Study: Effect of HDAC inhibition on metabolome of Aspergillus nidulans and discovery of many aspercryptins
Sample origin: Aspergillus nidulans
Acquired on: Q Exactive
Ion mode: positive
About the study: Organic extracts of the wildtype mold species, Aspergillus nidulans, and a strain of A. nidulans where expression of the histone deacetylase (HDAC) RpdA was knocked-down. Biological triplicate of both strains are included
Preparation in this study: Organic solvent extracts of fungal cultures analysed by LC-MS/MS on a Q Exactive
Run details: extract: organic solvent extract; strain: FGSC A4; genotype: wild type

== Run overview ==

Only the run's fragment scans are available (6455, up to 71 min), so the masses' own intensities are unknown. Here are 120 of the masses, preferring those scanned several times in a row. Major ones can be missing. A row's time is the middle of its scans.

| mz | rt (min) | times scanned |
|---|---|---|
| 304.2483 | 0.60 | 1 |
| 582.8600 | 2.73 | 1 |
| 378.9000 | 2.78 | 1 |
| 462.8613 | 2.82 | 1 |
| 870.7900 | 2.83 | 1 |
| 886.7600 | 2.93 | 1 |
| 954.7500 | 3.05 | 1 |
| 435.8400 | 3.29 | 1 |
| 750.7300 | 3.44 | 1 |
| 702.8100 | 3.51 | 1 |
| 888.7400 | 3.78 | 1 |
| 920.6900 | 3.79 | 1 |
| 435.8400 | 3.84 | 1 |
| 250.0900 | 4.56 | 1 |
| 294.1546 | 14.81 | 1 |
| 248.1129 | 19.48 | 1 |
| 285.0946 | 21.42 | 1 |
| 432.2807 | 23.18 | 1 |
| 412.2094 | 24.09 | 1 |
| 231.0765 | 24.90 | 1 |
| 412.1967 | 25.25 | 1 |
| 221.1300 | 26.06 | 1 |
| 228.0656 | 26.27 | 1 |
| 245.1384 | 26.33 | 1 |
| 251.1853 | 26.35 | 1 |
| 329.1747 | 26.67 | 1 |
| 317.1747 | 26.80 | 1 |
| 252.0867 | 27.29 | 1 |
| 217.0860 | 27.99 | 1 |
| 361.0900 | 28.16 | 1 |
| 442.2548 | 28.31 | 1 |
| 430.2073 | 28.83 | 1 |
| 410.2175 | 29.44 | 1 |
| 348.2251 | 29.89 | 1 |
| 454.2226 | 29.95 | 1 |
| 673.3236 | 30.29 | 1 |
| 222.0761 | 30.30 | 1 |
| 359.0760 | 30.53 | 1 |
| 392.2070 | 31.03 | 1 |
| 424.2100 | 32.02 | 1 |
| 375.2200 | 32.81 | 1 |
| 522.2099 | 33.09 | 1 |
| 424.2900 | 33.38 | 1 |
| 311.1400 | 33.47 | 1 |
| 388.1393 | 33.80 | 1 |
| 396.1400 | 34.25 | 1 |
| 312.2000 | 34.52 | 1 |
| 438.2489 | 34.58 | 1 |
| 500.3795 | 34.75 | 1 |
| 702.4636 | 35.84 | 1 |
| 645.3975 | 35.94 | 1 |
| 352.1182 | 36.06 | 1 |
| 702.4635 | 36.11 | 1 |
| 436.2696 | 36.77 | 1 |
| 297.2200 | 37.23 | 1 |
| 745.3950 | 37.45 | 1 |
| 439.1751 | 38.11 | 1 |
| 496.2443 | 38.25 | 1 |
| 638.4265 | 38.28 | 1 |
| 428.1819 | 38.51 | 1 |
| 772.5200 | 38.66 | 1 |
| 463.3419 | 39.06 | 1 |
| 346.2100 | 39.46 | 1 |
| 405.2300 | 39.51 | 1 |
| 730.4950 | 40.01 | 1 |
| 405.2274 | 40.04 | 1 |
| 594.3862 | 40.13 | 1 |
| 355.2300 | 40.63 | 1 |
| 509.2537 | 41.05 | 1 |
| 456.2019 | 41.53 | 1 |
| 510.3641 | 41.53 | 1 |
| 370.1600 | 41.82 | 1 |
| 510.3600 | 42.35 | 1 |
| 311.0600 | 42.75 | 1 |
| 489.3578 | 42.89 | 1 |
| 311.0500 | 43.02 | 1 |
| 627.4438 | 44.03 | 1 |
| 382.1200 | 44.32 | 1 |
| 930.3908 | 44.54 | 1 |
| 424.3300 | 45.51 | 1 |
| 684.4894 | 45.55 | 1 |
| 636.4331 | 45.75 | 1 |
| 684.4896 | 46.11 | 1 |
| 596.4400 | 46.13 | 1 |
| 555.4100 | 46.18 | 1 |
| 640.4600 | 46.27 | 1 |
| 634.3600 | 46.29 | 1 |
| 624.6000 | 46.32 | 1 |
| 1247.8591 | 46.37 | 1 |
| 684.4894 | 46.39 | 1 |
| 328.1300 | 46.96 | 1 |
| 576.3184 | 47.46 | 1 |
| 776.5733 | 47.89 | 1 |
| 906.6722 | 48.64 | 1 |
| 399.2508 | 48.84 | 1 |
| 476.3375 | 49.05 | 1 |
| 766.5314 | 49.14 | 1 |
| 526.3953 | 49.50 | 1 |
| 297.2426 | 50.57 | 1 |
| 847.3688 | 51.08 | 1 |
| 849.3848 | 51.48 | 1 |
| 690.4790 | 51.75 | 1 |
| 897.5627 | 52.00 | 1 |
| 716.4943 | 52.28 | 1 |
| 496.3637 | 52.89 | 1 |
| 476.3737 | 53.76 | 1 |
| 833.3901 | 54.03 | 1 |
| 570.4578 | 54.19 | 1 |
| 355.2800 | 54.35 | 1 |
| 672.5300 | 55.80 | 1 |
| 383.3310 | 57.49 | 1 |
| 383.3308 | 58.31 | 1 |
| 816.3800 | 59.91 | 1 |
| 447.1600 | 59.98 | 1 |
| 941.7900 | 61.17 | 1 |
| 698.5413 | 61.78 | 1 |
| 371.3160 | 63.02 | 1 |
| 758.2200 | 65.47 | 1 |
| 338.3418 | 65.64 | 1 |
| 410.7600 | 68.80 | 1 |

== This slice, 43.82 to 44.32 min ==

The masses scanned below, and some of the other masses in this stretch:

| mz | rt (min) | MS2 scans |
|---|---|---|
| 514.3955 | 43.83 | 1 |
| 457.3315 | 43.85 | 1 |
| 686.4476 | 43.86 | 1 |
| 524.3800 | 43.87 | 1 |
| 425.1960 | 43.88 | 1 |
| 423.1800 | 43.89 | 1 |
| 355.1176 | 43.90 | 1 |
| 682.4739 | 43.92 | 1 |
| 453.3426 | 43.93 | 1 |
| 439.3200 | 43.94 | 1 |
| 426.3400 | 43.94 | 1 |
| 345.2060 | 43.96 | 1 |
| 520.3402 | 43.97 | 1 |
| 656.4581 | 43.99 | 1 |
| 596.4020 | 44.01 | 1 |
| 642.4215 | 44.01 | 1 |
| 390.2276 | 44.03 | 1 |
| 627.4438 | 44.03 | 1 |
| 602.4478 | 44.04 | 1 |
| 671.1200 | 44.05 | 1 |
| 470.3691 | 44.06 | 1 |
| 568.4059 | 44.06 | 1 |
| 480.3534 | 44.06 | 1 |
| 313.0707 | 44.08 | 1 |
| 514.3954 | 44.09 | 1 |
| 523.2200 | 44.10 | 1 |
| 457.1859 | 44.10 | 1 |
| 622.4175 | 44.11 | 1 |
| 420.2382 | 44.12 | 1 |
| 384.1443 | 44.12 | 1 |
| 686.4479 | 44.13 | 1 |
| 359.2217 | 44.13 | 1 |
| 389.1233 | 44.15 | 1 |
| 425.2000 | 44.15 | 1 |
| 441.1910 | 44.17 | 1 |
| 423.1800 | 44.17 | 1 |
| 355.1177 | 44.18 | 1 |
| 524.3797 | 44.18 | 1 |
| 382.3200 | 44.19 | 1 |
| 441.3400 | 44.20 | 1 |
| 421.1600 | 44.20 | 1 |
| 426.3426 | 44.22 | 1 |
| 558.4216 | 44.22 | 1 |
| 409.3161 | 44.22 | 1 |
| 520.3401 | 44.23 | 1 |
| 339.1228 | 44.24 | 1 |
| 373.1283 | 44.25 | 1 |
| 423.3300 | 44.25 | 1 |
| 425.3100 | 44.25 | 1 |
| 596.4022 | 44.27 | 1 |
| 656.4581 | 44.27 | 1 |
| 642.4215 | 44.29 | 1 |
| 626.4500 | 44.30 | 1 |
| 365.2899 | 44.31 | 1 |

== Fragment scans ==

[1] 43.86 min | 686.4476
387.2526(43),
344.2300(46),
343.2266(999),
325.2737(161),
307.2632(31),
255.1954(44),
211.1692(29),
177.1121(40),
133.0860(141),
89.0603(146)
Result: Tentative composition C36H64NO11+. Estimated probability 0.51.

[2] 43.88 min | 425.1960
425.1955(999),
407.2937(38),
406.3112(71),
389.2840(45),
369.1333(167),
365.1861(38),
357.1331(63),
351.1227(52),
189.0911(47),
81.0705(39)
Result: C25H29O6+; most likely C25H28O6 as [M+H]+. No structure assigned. Estimated probability 0.98.
Possible structures for C25H28O6 [M+H]+ (probability): C=CC(C)(C)c1cc(C2COc3cc(O)cc(O)c3C2=O)c(O)c(CC=C(C)C)c1O (in silico) (0.13) | C=CC(C)(C)c1cc(C2COc3c(CC=C(C)C)c(O)cc(O)c3C2=O)c(O)cc1O (0.05) | something else (0.82)

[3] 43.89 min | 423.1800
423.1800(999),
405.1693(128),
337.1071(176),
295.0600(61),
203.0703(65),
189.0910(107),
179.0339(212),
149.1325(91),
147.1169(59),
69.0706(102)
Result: Tentative composition C25H27O6+. Estimated probability 0.79.

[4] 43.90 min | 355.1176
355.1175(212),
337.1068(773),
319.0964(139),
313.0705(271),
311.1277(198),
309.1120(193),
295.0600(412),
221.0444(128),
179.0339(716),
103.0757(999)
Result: The ion is C20H19O6+. Estimated probability 1.00.

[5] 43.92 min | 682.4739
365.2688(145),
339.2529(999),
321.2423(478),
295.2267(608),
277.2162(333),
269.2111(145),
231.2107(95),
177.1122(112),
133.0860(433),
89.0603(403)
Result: C34H68NO12+; most likely C34H64O12 as [M+NH4]+. No structure assigned. Estimated probability 0.88.

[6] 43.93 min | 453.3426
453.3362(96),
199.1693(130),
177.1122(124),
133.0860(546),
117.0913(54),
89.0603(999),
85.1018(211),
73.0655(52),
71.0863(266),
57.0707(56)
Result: Tentatively CCCCCCCCCOCCOCCOCCOCCOCCOCCOCCO (C23H48O8, [M+H]+). Estimated probability 0.53. Likely class: Organooxygen compounds.
Possible structures for C23H48O8 [M+H]+ (probability): CCCCCCCCCOCCOCCOCCOCCOCCOCCOCCO (0.53) | CC(C)CCCCCCOCCOCCOCCOCCOCCOCCOCCO (in silico) (0.03) | something else (0.44)

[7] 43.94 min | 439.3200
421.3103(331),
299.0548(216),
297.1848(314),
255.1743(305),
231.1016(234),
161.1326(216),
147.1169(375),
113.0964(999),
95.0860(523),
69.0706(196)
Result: Tentative composition C29H43O3+. Estimated probability 0.86.

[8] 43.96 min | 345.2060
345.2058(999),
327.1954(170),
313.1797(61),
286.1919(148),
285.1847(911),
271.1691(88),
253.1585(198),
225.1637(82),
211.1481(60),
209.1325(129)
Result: C21H29O4+; most likely C21H28O4 as [M+H]+. No structure assigned. Estimated probability 0.82.

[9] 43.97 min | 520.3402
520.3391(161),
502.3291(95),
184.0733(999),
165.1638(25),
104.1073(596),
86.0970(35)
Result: [M+H]+ of LPC 18:2, C26H50NO7P (rule-based lipid annotation).

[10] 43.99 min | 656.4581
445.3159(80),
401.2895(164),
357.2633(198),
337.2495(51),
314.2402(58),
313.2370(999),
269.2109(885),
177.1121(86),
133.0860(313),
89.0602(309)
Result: C32H66NO12+; most likely C32H62O12 as [M+NH4]+. No structure assigned. Estimated probability 0.90.
Possible structures for C32H62O12 [M+NH4]+ (probability): O=C(O)CCCCCCCCCCCCCCC(=O)OCCOCCOCCOCCOCCOCCOCCOCCO (in silico) (0.16) | something else (0.84)

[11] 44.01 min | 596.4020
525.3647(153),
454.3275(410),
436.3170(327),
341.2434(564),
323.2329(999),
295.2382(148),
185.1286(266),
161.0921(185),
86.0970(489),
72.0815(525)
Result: C30H54N5O7+; most likely C30H53N5O7 as [M+H]+. No structure assigned. Estimated probability 1.00. Likely class: Peptidomimetics.

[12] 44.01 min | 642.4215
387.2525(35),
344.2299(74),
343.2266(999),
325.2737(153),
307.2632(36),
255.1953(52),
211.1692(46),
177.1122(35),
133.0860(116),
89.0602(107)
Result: C34H60NO10+; most likely C34H56O10 as [M+NH4]+. No structure assigned. Estimated probability 0.94.

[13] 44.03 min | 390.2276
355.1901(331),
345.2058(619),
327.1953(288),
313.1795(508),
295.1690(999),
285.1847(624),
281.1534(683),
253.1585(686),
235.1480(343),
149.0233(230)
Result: C22H32NO5+; most likely C22H28O5 as [M+NH4]+. No structure assigned. Estimated probability 0.90.

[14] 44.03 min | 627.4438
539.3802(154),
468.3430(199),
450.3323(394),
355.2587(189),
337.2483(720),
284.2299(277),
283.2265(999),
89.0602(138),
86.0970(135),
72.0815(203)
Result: C31H59N6O7+; most likely C31H55N5O7 as [M+NH4]+. No structure assigned. Estimated probability 0.98.

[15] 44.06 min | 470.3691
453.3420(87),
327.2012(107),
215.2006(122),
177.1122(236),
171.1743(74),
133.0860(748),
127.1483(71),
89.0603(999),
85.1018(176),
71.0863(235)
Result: Tentatively CCCCCCCCCOCCOCCOCCOCCOCCOCCOCCO (C23H48O8, [M+NH4]+). Estimated probability 0.62. Likely class: Organooxygen compounds.
Possible structures for C23H48O8 [M+NH4]+ (probability): CCCCCCCCCOCCOCCOCCOCCOCCOCCOCCO (0.62) | something else (0.38)

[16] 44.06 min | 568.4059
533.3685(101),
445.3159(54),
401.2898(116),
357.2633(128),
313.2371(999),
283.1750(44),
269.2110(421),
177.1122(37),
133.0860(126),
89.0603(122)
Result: Tentative composition C28H58NO10+. Much of the strong signal is not assigned to this ion.

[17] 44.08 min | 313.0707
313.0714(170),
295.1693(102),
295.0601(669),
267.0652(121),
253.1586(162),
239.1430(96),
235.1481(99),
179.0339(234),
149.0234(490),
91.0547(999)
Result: C17H13O6+; most likely C17H12O6 as [M+H]+. No structure assigned. Estimated probability 0.76.

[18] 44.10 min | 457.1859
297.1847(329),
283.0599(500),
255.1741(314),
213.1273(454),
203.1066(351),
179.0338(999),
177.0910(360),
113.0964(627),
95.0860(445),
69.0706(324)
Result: Tentative composition C25H29O8+. Estimated probability 0.88.

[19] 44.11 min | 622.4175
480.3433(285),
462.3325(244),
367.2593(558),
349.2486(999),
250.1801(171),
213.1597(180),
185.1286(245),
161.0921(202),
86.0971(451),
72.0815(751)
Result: C32H56N5O7+; most likely C32H55N5O7 as [M+H]+. No structure assigned. Estimated probability 1.00.

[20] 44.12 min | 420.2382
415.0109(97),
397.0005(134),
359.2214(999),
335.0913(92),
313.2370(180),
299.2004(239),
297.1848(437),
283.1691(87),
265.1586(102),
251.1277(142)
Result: C23H34NO6+; most likely C23H30O6 as [M+NH4]+. No structure assigned. Estimated probability 0.97. Likely class: Prenol lipids.

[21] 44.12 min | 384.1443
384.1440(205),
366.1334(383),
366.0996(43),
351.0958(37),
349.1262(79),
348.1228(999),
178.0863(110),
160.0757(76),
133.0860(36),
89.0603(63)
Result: C21H22NO6+; most likely C21H21NO6 as [M+H]+. No structure assigned. Estimated probability 0.81.

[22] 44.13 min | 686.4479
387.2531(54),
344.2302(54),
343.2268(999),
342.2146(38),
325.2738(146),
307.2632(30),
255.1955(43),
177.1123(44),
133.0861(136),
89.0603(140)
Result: Tentative composition C36H64NO11+. Estimated probability 0.51.

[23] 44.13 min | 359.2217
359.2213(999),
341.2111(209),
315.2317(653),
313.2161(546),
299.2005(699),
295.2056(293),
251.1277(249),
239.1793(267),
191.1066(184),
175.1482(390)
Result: The ion is C22H31O4+. Estimated probability 1.00.

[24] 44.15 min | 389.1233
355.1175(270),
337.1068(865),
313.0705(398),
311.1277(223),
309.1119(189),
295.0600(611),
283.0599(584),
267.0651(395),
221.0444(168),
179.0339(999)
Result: C20H21O8+; most likely C20H20O8 as [M+H]+. No structure assigned. Estimated probability 0.96.

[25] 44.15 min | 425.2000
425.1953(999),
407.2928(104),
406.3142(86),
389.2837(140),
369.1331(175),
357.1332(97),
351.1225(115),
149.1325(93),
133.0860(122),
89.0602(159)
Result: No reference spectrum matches. No formula scored well. Low-mass fragments fit 149.1325 C11H17+, 89.0602 C4H9O2+.

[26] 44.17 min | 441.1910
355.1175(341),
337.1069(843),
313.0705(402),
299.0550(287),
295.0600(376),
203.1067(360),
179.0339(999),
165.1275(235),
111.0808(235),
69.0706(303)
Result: C25H29O7+; most likely C25H28O7 as [M+H]+. No structure assigned. Estimated probability 0.97.

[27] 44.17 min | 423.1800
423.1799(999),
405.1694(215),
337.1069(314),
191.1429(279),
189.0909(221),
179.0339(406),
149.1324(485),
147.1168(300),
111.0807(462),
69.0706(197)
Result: Tentative composition C25H27O6+. Estimated probability 0.79.

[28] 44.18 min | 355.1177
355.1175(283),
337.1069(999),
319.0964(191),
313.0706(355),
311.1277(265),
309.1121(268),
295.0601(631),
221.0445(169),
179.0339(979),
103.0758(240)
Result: The ion is C20H19O6+. Estimated probability 1.00.

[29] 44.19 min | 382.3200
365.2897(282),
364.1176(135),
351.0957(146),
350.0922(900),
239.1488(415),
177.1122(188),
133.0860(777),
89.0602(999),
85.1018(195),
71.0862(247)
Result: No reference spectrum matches. No formula scored well. Low-mass fragments fit 89.0602 C4H9O2+, 85.1018 C6H13+, 71.0862 C5H11+.

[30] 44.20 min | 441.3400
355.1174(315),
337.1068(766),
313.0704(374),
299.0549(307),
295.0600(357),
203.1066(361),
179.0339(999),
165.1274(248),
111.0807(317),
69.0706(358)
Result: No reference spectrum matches. No formula scored well. Low-mass fragments fit 111.0807 C7H11O+, 69.0706 C5H9+.

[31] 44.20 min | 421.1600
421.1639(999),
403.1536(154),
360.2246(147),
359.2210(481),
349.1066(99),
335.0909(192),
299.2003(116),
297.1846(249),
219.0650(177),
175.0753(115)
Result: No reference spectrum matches. No formula scored well.

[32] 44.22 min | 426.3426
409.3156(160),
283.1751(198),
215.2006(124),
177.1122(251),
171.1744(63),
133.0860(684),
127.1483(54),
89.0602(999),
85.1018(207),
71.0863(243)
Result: [M+NH4]+ of C21H44O7; a weak lead is CCCCCCCCCOCCOCCOCCOCCOCCOCCO or something close to it. Estimated probability 0.51.
Possible structures for C21H44O7 [M+NH4]+ (probability): CCCCCCCCCOCCOCCOCCOCCOCCOCCO (0.37) | CC(C)CCCCCCOCCOCCOCCOCCOCCOCCO (in silico) (0.04) | something else (0.59)

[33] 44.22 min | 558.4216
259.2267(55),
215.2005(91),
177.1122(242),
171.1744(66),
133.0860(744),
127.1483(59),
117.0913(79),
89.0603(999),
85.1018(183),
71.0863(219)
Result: Tentatively CCCCCCCCCOCCOCCOCCOCCOCCOCCOCCOCCOCCO (C27H56O10, [M+NH4]+). Estimated probability 0.54. Likely class: Organooxygen compounds.
Possible structures for C27H56O10 [M+NH4]+ (probability): CCCCCCCCCOCCOCCOCCOCCOCCOCCOCCOCCOCCO (0.54) | something else (0.46)

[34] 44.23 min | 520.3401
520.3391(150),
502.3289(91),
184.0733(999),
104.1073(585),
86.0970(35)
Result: Fragments are those of a lysophosphatidylcholine. Mass fits LPC 18:2, C26H50NO7P, as [M+H]+. The chain is known only by its carbons and double bonds.

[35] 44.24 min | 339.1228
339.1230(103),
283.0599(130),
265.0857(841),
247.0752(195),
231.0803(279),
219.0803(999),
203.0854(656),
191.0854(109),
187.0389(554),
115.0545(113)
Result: [M+H]+ of C20H18O5; a weak lead is ethyl 2-benzyl-4-hydroxy-5-oxo-3-phenylfuran-2-carboxylate, CCOC(=O)C1(Cc2ccccc2)OC(=O)C(O)=C1c1ccccc1 or something close to it. Estimated probability 0.50.
Possible structures for C20H18O5 [M+H]+ (probability): ethyl 2-benzyl-4-hydroxy-5-oxo-3-phenylfuran-2-carboxylate, CCOC(=O)C1(Cc2ccccc2)OC(=O)C(O)=C1c1ccccc1 (0.31) | something else (0.69)

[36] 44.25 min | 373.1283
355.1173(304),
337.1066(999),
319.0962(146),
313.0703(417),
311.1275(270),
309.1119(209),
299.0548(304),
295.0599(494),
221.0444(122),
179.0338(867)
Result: The ion is C20H21O7+. Estimated probability 0.99.

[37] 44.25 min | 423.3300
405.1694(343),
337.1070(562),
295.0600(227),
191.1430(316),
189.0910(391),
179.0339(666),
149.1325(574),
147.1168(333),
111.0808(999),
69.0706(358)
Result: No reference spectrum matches. No formula scored well. Low-mass fragments fit 149.1325 C11H17+, 147.1168 C11H15+, 111.0808 C7H11O+, 69.0706 C5H9+.

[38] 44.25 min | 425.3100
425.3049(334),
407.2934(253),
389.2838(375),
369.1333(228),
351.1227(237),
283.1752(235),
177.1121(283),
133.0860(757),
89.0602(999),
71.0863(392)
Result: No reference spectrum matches. Tentative formulas, best first: C21H45O8+ 0.43. Low-mass fragments fit 89.0602 C4H9O2+, 71.0863 C5H11+.

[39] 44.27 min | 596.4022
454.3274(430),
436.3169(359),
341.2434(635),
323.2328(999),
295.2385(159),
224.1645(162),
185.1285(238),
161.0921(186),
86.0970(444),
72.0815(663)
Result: C30H54N5O7+; most likely C30H53N5O7 as [M+H]+. No structure assigned. Estimated probability 1.00. Likely class: Peptidomimetics.

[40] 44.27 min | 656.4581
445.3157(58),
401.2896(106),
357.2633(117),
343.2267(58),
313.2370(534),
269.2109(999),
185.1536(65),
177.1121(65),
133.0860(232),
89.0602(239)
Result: C32H66NO12+; most likely C32H62O12 as [M+NH4]+. No structure assigned. Estimated probability 0.89.
Possible structures for C32H62O12 [M+NH4]+ (probability): O=C(O)CCCCCCCCCCCCCCC(=O)OCCOCCOCCOCCOCCOCCOCCOCCO (in silico) (0.16) | something else (0.84)

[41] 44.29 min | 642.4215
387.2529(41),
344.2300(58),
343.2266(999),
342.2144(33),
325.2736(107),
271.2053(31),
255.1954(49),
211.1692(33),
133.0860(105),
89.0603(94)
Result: C34H60NO10+; most likely C34H56O10 as [M+NH4]+. No structure assigned. Estimated probability 0.94.

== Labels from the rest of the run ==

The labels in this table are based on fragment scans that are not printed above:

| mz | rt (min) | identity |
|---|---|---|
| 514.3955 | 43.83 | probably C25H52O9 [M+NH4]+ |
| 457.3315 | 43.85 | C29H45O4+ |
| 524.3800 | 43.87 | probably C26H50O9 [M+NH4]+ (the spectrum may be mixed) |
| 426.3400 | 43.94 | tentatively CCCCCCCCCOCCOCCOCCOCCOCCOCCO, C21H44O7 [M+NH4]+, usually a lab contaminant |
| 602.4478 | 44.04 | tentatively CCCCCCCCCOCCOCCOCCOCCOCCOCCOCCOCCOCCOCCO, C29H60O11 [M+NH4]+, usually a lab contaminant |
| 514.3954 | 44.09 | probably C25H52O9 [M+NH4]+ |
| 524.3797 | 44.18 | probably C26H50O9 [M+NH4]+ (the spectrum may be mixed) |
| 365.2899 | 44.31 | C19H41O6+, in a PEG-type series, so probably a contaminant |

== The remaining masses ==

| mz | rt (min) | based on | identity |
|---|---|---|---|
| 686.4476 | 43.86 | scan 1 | tentatively C36H64NO11+ |
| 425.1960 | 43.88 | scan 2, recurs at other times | probably C25H28O6 [M+H]+ (perhaps background, or a peak's tail) |
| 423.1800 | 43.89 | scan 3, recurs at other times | tentatively C25H27O6+ (perhaps background, or a peak's tail) |
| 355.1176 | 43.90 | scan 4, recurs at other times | C20H19O6+ (perhaps background, or a peak's tail) |
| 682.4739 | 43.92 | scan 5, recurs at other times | probably C34H64O12 [M+NH4]+ (perhaps background, or a peak's tail) |
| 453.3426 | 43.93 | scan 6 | tentatively CCCCCCCCCOCCOCCOCCOCCOCCOCCOCCO, C23H48O8 [M+H]+, usually a lab contaminant |
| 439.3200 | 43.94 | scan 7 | tentatively C29H43O3+ |
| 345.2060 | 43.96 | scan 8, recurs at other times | probably C21H28O4 [M+H]+ (perhaps background, or a peak's tail) |
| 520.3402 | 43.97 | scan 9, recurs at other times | LPC 18:2, C26H50NO7P [M+H]+ (perhaps background, or a peak's tail) |
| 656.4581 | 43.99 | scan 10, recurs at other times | probably C32H62O12 [M+NH4]+ (perhaps background, or a peak's tail) |
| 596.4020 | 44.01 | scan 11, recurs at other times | probably C30H53N5O7 [M+H]+ (perhaps background, or a peak's tail) |
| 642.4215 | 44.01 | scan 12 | probably C34H56O10 [M+NH4]+ |
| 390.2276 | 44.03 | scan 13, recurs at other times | probably C22H28O5 [M+NH4]+ (perhaps background, or a peak's tail) |
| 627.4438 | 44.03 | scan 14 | probably C31H55N5O7 [M+NH4]+ |
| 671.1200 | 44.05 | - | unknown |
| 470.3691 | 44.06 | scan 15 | tentatively CCCCCCCCCOCCOCCOCCOCCOCCOCCOCCO, C23H48O8 [M+NH4]+, usually a lab contaminant |
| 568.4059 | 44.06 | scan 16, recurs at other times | tentatively C28H58NO10+ (the spectrum may be mixed) (perhaps background, or a peak's tail) |
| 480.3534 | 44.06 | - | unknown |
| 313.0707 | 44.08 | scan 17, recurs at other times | probably C17H12O6 [M+H]+ (perhaps background, or a peak's tail) |
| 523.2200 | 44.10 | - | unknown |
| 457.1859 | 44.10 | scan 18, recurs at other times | tentatively C25H29O8+ (perhaps background, or a peak's tail) |
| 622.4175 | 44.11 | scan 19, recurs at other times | probably C32H55N5O7 [M+H]+ (perhaps background, or a peak's tail) |
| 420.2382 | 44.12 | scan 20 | probably C23H30O6 [M+NH4]+ |
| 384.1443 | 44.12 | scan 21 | probably C21H21NO6 [M+H]+ |
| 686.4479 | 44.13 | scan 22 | tentatively C36H64NO11+ |
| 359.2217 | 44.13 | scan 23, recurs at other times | C22H31O4+ (perhaps background, or a peak's tail) |
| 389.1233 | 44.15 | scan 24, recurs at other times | probably C20H20O8 [M+H]+ (perhaps background, or a peak's tail) |
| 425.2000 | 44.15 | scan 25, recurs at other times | unknown (perhaps background, or a peak's tail) |
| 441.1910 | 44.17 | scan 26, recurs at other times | probably C25H28O7 [M+H]+ (perhaps background, or a peak's tail) |
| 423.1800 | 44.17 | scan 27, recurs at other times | tentatively C25H27O6+ (perhaps background, or a peak's tail) |
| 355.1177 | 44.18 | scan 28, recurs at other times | C20H19O6+ (perhaps background, or a peak's tail) |
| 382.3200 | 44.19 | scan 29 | unknown |
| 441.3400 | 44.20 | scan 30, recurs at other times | unknown (perhaps background, or a peak's tail) |
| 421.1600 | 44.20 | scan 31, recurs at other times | unknown (perhaps background, or a peak's tail) |
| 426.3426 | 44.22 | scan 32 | tentatively CCCCCCCCCOCCOCCOCCOCCOCCOCCO or an isomer, C21H44O7 [M+NH4]+, usually a lab contaminant |
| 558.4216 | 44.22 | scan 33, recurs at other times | tentatively CCCCCCCCCOCCOCCOCCOCCOCCOCCOCCOCCOCCO, C27H56O10 [M+NH4]+, usually a lab contaminant (perhaps background, or a peak's tail) |
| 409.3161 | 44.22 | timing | probably [M+H]+ of the molecule that gives 426.3426 (tentatively CCCCCCCCCOCCOCCOCCOCCOCCOCCO or an isomer), usually a lab contaminant |
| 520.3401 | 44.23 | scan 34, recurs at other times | LPC 18:2, C26H50NO7P [M+H]+ (perhaps background, or a peak's tail) |
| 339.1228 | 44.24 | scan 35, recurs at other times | tentatively ethyl 2-benzyl-4-hydroxy-5-oxo-3-phenylfuran-2-carboxylate or an isomer, C20H18O5 [M+H]+ (perhaps background, or a peak's tail) |
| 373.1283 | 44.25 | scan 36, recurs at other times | C20H21O7+ (perhaps background, or a peak's tail) |
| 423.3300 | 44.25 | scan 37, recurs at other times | unknown (perhaps background, or a peak's tail) |
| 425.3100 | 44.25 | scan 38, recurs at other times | unknown (perhaps background, or a peak's tail) |
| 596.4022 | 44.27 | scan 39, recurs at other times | probably C30H53N5O7 [M+H]+ (perhaps background, or a peak's tail) |
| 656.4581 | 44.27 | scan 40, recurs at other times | probably C32H62O12 [M+NH4]+ (perhaps background, or a peak's tail) |
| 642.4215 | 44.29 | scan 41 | probably C34H56O10 [M+NH4]+ |
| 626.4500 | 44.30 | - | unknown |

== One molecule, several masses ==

- At 44.22 min, 2 masses probably come from one molecule, tentatively CCCCCCCCCOCCOCCOCCOCCOCCOCCO or an isomer (C21H44O7), usually a lab contaminant: 426.3426 [M+NH4]+ and 409.3161 [M+H]+.